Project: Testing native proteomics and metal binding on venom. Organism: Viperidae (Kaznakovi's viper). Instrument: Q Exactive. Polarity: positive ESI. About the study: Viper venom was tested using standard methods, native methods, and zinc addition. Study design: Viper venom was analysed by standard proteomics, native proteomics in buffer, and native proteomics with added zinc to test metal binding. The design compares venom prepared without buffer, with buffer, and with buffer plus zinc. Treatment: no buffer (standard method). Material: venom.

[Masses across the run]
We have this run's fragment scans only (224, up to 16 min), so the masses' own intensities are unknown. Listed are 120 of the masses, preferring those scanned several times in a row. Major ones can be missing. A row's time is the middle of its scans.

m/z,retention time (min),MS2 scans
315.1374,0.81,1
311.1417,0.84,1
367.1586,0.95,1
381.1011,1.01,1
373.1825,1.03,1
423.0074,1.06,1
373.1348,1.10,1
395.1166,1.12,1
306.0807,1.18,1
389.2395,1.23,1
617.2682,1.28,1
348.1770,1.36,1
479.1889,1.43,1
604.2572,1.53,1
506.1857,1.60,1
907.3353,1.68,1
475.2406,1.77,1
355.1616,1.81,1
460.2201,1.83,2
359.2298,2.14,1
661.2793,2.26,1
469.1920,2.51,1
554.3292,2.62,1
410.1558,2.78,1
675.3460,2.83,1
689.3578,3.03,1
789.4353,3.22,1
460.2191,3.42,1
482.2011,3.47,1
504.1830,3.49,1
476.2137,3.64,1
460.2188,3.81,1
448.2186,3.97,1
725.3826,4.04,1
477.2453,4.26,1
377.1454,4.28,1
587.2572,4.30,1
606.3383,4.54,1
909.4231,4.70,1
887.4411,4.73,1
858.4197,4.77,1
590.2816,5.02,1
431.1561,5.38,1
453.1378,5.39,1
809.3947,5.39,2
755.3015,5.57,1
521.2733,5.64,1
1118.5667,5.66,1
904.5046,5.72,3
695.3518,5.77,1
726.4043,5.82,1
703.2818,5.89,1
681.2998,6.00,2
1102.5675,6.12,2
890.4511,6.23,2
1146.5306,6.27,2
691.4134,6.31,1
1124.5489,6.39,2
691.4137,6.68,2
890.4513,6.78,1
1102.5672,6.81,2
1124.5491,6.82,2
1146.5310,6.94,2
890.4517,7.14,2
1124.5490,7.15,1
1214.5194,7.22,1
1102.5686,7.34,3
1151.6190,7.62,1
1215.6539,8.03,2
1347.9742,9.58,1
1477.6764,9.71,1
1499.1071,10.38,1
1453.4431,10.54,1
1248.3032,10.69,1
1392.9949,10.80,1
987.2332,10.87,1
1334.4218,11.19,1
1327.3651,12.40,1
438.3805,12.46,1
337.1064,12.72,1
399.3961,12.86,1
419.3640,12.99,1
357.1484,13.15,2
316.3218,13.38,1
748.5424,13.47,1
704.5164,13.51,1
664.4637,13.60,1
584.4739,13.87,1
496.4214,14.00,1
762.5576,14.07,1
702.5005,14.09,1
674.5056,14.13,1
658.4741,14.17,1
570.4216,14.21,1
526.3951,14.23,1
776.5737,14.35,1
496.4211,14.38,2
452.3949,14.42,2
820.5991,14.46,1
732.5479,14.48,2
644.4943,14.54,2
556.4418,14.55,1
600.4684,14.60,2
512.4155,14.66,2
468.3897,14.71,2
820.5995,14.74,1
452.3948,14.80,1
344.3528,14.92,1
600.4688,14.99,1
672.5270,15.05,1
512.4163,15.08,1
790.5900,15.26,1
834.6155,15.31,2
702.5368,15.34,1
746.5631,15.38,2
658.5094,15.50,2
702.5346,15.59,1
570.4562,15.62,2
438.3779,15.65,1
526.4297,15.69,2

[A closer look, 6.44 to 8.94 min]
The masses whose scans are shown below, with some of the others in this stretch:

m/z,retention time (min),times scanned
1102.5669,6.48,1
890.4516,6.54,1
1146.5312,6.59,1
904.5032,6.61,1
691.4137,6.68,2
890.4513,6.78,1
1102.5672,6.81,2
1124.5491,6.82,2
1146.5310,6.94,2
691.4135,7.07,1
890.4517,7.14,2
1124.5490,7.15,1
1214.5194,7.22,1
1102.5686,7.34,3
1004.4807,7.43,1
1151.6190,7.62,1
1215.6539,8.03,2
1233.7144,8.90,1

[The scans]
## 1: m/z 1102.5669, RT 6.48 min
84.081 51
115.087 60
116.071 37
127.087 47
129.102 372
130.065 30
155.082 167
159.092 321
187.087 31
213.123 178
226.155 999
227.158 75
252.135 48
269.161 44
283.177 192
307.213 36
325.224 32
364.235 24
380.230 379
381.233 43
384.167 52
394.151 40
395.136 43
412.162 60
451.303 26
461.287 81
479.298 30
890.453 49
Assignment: Likely formula C53H75N13O13 ([M+H]+, ion C53H76N13O13+). Confidence 0.91.
Assigned peaks: 84.081 C5H10N+; 115.087 C5H11N2O+; 127.087 C6H11N2O+; 129.102 C6H13N2O+; 155.082 C7H11N2O2+; 159.092 C10H11N2+; 213.123 C10H17N2O3+

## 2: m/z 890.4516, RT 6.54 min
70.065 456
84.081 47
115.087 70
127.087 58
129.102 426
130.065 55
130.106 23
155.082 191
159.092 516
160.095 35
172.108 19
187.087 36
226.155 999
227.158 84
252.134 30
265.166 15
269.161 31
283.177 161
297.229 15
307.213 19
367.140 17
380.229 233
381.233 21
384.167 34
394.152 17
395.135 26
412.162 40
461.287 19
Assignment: Composition C43H60N11O10+; not identified further. Confidence 0.97.
Assigned peaks: 70.065 C4H8N+; 84.081 C5H10N+; 115.087 C5H11N2O+; 127.087 C6H11N2O+; 129.102 C6H13N2O+; 130.065 C9H8N+; 155.082 C7H11N2O2+; 159.092 C10H11N2+

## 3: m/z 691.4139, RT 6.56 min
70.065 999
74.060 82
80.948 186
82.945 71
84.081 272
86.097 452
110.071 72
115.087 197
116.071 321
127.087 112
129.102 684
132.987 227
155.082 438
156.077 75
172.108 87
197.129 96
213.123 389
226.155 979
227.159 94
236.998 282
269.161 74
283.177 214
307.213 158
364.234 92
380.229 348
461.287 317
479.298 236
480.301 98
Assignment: Likely formula C33H54N8O8 ([M+H]+, ion C33H55N8O8+). Confidence 0.96. Class: Polypeptides.
Ranked candidates for C33H54N8O8 [M+H]+: CC(C)C(NC(=O)C(CCCCN)NC(=O)C1CCCN1C(=O)CNC(=O)C1CCCN1)C(=O)N1CCCC1C(=O)N1CCCC1C(=O)O (in silico), p=0.21; none of these, p=0.79
Assigned peaks: 70.065 C4H8N+; 74.060 C3H8NO+; 84.081 C5H10N+; 86.097 C5H12N+; 110.071 C5H8N3+; 115.087 C5H11N2O+; 116.071 C5H10NO2+; 127.087 C6H11N2O+; 129.102 C6H13N2O+; 132.987 C2HN2O5+; 155.082 C7H11N2O2+; 156.077 C6H10N3O2+; 172.108 C7H14N3O2+; 197.129 C10H17N2O2+; 226.155 C11H20N3O2+

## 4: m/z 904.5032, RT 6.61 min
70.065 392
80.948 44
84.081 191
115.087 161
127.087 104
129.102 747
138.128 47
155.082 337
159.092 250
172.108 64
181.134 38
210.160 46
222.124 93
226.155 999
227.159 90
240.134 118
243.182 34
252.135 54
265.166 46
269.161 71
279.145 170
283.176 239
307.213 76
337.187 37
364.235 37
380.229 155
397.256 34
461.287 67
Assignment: Composition C45H66N11O9+; not identified further. Confidence 0.98.
Assigned peaks: 70.065 C4H8N+; 84.081 C5H10N+; 115.087 C5H11N2O+; 127.087 C6H11N2O+; 129.102 C6H13N2O+; 138.128 C9H16N+; 155.082 C7H11N2O2+; 159.092 C10H11N2+; 172.108 C7H14N3O2+; 210.160 C11H20N3O+

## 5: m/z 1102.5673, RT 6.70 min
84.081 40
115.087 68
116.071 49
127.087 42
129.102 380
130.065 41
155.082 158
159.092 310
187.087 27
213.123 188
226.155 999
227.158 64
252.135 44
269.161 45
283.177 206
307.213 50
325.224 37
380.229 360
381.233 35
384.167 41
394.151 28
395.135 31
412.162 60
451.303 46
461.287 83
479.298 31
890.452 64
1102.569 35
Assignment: Likely formula C53H75N13O13 ([M+H]+, ion C53H76N13O13+). Confidence 0.91.
Assigned peaks: 84.081 C5H10N+; 115.087 C5H11N2O+; 116.071 C5H10NO2+; 127.087 C6H11N2O+; 129.102 C6H13N2O+; 130.065 C9H8N+; 155.082 C7H11N2O2+; 159.092 C10H11N2+; 213.123 C10H17N2O3+; 1102.569 precursor

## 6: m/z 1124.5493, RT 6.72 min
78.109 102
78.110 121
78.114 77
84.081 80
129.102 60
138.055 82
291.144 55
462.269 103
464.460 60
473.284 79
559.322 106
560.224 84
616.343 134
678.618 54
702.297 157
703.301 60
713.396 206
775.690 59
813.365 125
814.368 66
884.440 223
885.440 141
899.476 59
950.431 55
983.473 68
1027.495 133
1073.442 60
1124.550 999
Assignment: Comes out with scan 5, and the two masses fit one molecule, C53H75N13O13, as [M+H]+ there and [M+Na]+ here. That would make the ion C53H75N13NaO13+.
Assigned peaks: 84.081 C5H10N+; 129.102 C6H13N2O+; 138.055 C7H8NO2+; 1124.550 precursor

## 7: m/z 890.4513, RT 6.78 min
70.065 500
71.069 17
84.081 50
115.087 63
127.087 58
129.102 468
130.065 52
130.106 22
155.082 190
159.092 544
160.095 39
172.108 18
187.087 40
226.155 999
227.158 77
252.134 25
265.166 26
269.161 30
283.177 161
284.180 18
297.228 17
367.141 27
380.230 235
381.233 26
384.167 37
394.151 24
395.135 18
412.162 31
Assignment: Composition C43H60N11O10+; not identified further. Confidence 0.97.
Assigned peaks: 70.065 C4H8N+; 84.081 C5H10N+; 115.087 C5H11N2O+; 127.087 C6H11N2O+; 129.102 C6H13N2O+; 130.065 C9H8N+; 155.082 C7H11N2O2+; 159.092 C10H11N2+

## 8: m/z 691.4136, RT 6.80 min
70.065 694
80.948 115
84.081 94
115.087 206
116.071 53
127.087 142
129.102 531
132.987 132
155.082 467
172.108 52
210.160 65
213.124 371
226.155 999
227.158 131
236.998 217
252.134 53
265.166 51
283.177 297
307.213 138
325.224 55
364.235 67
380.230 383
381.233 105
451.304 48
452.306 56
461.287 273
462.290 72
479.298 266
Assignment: Likely formula C33H54N8O8 ([M+H]+, ion C33H55N8O8+). Confidence 0.97.
Ranked candidates for C33H54N8O8 [M+H]+: CC(C)C(NC(=O)C(CCCCN)NC(=O)C1CCCN1C(=O)CNC(=O)C1CCCN1)C(=O)N1CCCC1C(=O)N1CCCC1C(=O)O (in silico), p=0.21; none of these, p=0.79
Assigned peaks: 70.065 C4H8N+; 84.081 C5H10N+; 115.087 C5H11N2O+; 116.071 C5H10NO2+; 127.087 C6H11N2O+; 129.102 C6H13N2O+; 132.987 C2HN2O5+; 155.082 C7H11N2O2+; 172.108 C7H14N3O2+; 210.160 C11H20N3O+; 213.124 C10H17N2O3+; 226.155 C11H20N3O2+; 252.134 C12H18N3O3+

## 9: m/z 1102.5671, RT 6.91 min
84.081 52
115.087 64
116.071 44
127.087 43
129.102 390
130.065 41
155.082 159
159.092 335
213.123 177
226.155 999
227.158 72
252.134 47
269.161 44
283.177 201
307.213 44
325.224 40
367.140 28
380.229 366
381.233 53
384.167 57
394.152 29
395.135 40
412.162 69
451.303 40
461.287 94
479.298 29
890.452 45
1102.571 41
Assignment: Likely formula C53H75N13O13 ([M+H]+, ion C53H76N13O13+). Confidence 0.91.
Assigned peaks: 84.081 C5H10N+; 115.087 C5H11N2O+; 116.071 C5H10NO2+; 127.087 C6H11N2O+; 129.102 C6H13N2O+; 130.065 C9H8N+; 155.082 C7H11N2O2+; 159.092 C10H11N2+; 1102.571 precursor

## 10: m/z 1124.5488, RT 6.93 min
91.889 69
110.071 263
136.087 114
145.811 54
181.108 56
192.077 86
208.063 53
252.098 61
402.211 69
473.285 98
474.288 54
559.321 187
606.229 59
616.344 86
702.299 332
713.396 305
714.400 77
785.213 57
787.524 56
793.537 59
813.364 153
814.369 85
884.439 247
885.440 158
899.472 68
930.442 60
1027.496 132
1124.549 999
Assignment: This mass peaks at the same time as that of scan 5, and together they fit one molecule, C53H75N13O13, as [M+H]+ there and [M+Na]+ here. So this ion is probably C53H75N13NaO13+.
Assigned peaks: 110.071 C5H8N3+; 136.087 C7H10N3+; 1124.549 precursor

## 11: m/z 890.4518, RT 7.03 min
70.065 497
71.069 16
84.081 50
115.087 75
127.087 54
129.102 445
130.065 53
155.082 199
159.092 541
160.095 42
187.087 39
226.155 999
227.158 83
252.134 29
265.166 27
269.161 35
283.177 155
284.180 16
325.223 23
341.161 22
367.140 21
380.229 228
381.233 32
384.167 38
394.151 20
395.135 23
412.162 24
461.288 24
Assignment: Composition C43H60N11O10+; not identified further. Confidence 0.97.
Assigned peaks: 70.065 C4H8N+; 84.081 C5H10N+; 115.087 C5H11N2O+; 127.087 C6H11N2O+; 129.102 C6H13N2O+; 130.065 C9H8N+; 155.082 C7H11N2O2+; 159.092 C10H11N2+

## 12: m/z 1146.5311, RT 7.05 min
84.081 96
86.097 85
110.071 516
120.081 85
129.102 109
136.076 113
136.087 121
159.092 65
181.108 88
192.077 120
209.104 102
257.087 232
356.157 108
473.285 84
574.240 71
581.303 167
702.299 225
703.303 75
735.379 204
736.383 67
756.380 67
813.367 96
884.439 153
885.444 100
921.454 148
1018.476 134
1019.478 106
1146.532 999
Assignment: Low-mass fragments fit 86.097 C5H12N+, 84.081 C5H10N+. Possible markers: 86.097 (leucine or isoleucine immonium), 84.081 (lysine or pipecolate immonium). No formula scored well. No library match.

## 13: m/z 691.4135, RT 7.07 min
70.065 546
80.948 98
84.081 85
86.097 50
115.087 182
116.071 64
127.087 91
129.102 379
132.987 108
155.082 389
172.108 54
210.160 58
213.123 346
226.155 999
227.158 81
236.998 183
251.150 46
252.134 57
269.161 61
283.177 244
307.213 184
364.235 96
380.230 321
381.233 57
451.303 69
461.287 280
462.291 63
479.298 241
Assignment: Likely formula C33H54N8O8 ([M+H]+, ion C33H55N8O8+). Confidence 0.98.
Ranked candidates for C33H54N8O8 [M+H]+: CC(C)C(NC(=O)C(CCCCN)NC(=O)C1CCCN1C(=O)CNC(=O)C1CCCN1)C(=O)N1CCCC1C(=O)N1CCCC1C(=O)O (in silico), p=0.21; none of these, p=0.79
Assigned peaks: 70.065 C4H8N+; 84.081 C5H10N+; 86.097 C5H12N+; 115.087 C5H11N2O+; 116.071 C5H10NO2+; 127.087 C6H11N2O+; 129.102 C6H13N2O+; 132.987 C2HN2O5+; 155.082 C7H11N2O2+; 172.108 C7H14N3O2+; 210.160 C11H20N3O+; 213.123 C10H17N2O3+; 226.155 C11H20N3O2+; 252.134 C12H18N3O3+

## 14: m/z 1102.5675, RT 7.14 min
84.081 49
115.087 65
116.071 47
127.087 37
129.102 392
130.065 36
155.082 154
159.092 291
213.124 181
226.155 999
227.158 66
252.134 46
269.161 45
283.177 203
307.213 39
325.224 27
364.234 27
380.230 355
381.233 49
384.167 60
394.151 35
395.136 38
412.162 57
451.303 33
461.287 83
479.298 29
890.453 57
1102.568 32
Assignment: Likely formula C53H75N13O13 ([M+H]+, ion C53H76N13O13+). Confidence 0.91.
Assigned peaks: 84.081 C5H10N+; 115.087 C5H11N2O+; 116.071 C5H10NO2+; 129.102 C6H13N2O+; 155.082 C7H11N2O2+; 159.092 C10H11N2+; 213.124 C10H17N2O3+; 1102.568 precursor

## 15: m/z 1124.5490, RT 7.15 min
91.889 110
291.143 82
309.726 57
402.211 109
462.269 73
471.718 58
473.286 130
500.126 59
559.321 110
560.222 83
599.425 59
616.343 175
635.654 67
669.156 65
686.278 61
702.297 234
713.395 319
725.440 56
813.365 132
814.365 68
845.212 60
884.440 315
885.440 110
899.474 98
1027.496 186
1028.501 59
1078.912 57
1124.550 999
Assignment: Likely formula C53H75N13O13 ([M+Na]+, ion C53H75N13NaO13+). Another ion of the same compound would help confirm this. Confidence 0.84.

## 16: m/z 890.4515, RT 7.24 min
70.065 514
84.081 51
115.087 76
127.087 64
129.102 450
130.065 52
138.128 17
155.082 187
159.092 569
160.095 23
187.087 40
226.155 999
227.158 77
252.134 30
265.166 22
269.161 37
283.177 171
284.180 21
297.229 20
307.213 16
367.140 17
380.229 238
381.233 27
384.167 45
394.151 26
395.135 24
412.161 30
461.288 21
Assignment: Composition C43H60N11O10+; not identified further. Confidence 0.97.
Assigned peaks: 70.065 C4H8N+; 84.081 C5H10N+; 115.087 C5H11N2O+; 127.087 C6H11N2O+; 129.102 C6H13N2O+; 130.065 C9H8N+; 155.082 C7H11N2O2+; 159.092 C10H11N2+; 187.087 C11H11N2O+

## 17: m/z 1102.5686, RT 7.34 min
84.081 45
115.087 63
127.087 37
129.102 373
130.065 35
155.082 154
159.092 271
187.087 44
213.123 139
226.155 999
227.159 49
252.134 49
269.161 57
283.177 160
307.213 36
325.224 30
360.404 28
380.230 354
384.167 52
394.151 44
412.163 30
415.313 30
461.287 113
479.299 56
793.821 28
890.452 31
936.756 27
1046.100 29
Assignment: Likely formula C53H75N13O13 ([M+H]+, ion C53H76N13O13+). Confidence 0.89.
Assigned peaks: 84.081 C5H10N+; 115.087 C5H11N2O+; 129.102 C6H13N2O+; 155.082 C7H11N2O2+; 159.092 C10H11N2+; 187.087 C11H11N2O+

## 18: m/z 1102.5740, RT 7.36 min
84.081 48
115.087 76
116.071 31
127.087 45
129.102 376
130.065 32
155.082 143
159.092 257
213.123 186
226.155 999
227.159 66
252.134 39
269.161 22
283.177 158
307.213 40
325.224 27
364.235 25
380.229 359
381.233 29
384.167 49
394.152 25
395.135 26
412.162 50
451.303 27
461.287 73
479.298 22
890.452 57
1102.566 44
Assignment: Likely formula C53H75N13O13 ([M+H]+, ion C53H76N13O13+). Confidence 0.91.
Assigned peaks: 84.081 C5H10N+; 115.087 C5H11N2O+; 127.087 C6H11N2O+; 129.102 C6H13N2O+; 155.082 C7H11N2O2+; 159.092 C10H11N2+; 213.123 C10H17N2O3+; 1102.566 precursor

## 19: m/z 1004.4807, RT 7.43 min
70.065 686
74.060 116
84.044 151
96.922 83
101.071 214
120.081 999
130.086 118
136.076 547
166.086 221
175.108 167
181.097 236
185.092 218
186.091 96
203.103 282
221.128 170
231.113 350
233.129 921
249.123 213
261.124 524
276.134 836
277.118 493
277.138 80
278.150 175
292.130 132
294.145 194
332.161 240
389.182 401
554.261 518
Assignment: Low-mass fragments fit 101.071 C4H9N2O+, 74.060 C3H8NO+, 70.065 C4H8N+. Possible markers: 70.065 (proline immonium). No formula scored well. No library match.

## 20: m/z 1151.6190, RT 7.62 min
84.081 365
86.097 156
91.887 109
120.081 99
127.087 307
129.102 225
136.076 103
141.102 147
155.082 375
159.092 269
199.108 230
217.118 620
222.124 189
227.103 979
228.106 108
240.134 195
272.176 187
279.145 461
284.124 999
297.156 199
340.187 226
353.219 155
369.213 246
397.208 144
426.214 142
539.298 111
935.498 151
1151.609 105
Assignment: Low-mass fragments fit 86.097 C5H12N+, 84.081 C5H10N+. Possible markers: 86.097 (leucine or isoleucine immonium), 84.081 (lysine or pipecolate immonium). No formula scored well. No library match.

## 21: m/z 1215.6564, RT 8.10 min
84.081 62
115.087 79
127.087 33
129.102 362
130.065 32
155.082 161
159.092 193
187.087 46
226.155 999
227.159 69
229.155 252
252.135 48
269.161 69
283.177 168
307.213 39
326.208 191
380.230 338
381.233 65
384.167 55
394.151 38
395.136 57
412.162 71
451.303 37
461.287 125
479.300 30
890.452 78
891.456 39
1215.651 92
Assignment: Low-mass fragments fit 115.087 C5H11N2O+, 84.081 C5H10N+. No formula scored well. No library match.

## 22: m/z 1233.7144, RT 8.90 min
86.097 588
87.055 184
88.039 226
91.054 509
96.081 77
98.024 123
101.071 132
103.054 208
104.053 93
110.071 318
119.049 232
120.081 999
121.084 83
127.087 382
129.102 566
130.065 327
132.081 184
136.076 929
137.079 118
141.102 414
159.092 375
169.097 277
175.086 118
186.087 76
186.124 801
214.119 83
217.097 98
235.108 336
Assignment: Low-mass fragments fit 101.071 C4H9N2O+, 88.039 C3H6NO2+, 87.055 C3H7N2O+, 86.097 C5H12N+. Possible markers: 86.097 (leucine or isoleucine immonium). No formula scored well. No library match.

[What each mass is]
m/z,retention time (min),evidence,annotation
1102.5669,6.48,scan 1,probably C53H75N13O13 [M+H]+
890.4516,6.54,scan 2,C43H60N11O10+
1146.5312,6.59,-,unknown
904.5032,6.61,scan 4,C45H66N11O9+
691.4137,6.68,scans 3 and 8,probably C33H54N8O8 [M+H]+
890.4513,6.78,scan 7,C43H60N11O10+
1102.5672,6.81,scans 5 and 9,probably C53H75N13O13 [M+H]+
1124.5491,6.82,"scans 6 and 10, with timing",probably [M+Na]+ of the molecule that gives 1102.5672 (C53H75N13O13)
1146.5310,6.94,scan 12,unknown
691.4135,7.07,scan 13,probably C33H54N8O8 [M+H]+
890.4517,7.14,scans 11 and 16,C43H60N11O10+
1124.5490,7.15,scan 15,probably C53H75N13O13 [M+Na]+
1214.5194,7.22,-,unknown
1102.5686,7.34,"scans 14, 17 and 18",probably C53H75N13O13 [M+H]+
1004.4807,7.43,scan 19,unknown
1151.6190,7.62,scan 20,unknown
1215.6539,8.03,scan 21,unknown
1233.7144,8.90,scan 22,unknown

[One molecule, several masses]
- At 6.81 min, 2 masses probably come from one molecule, C53H75N13O13: 1102.5672 [M+H]+ and 1124.5491 [M+Na]+.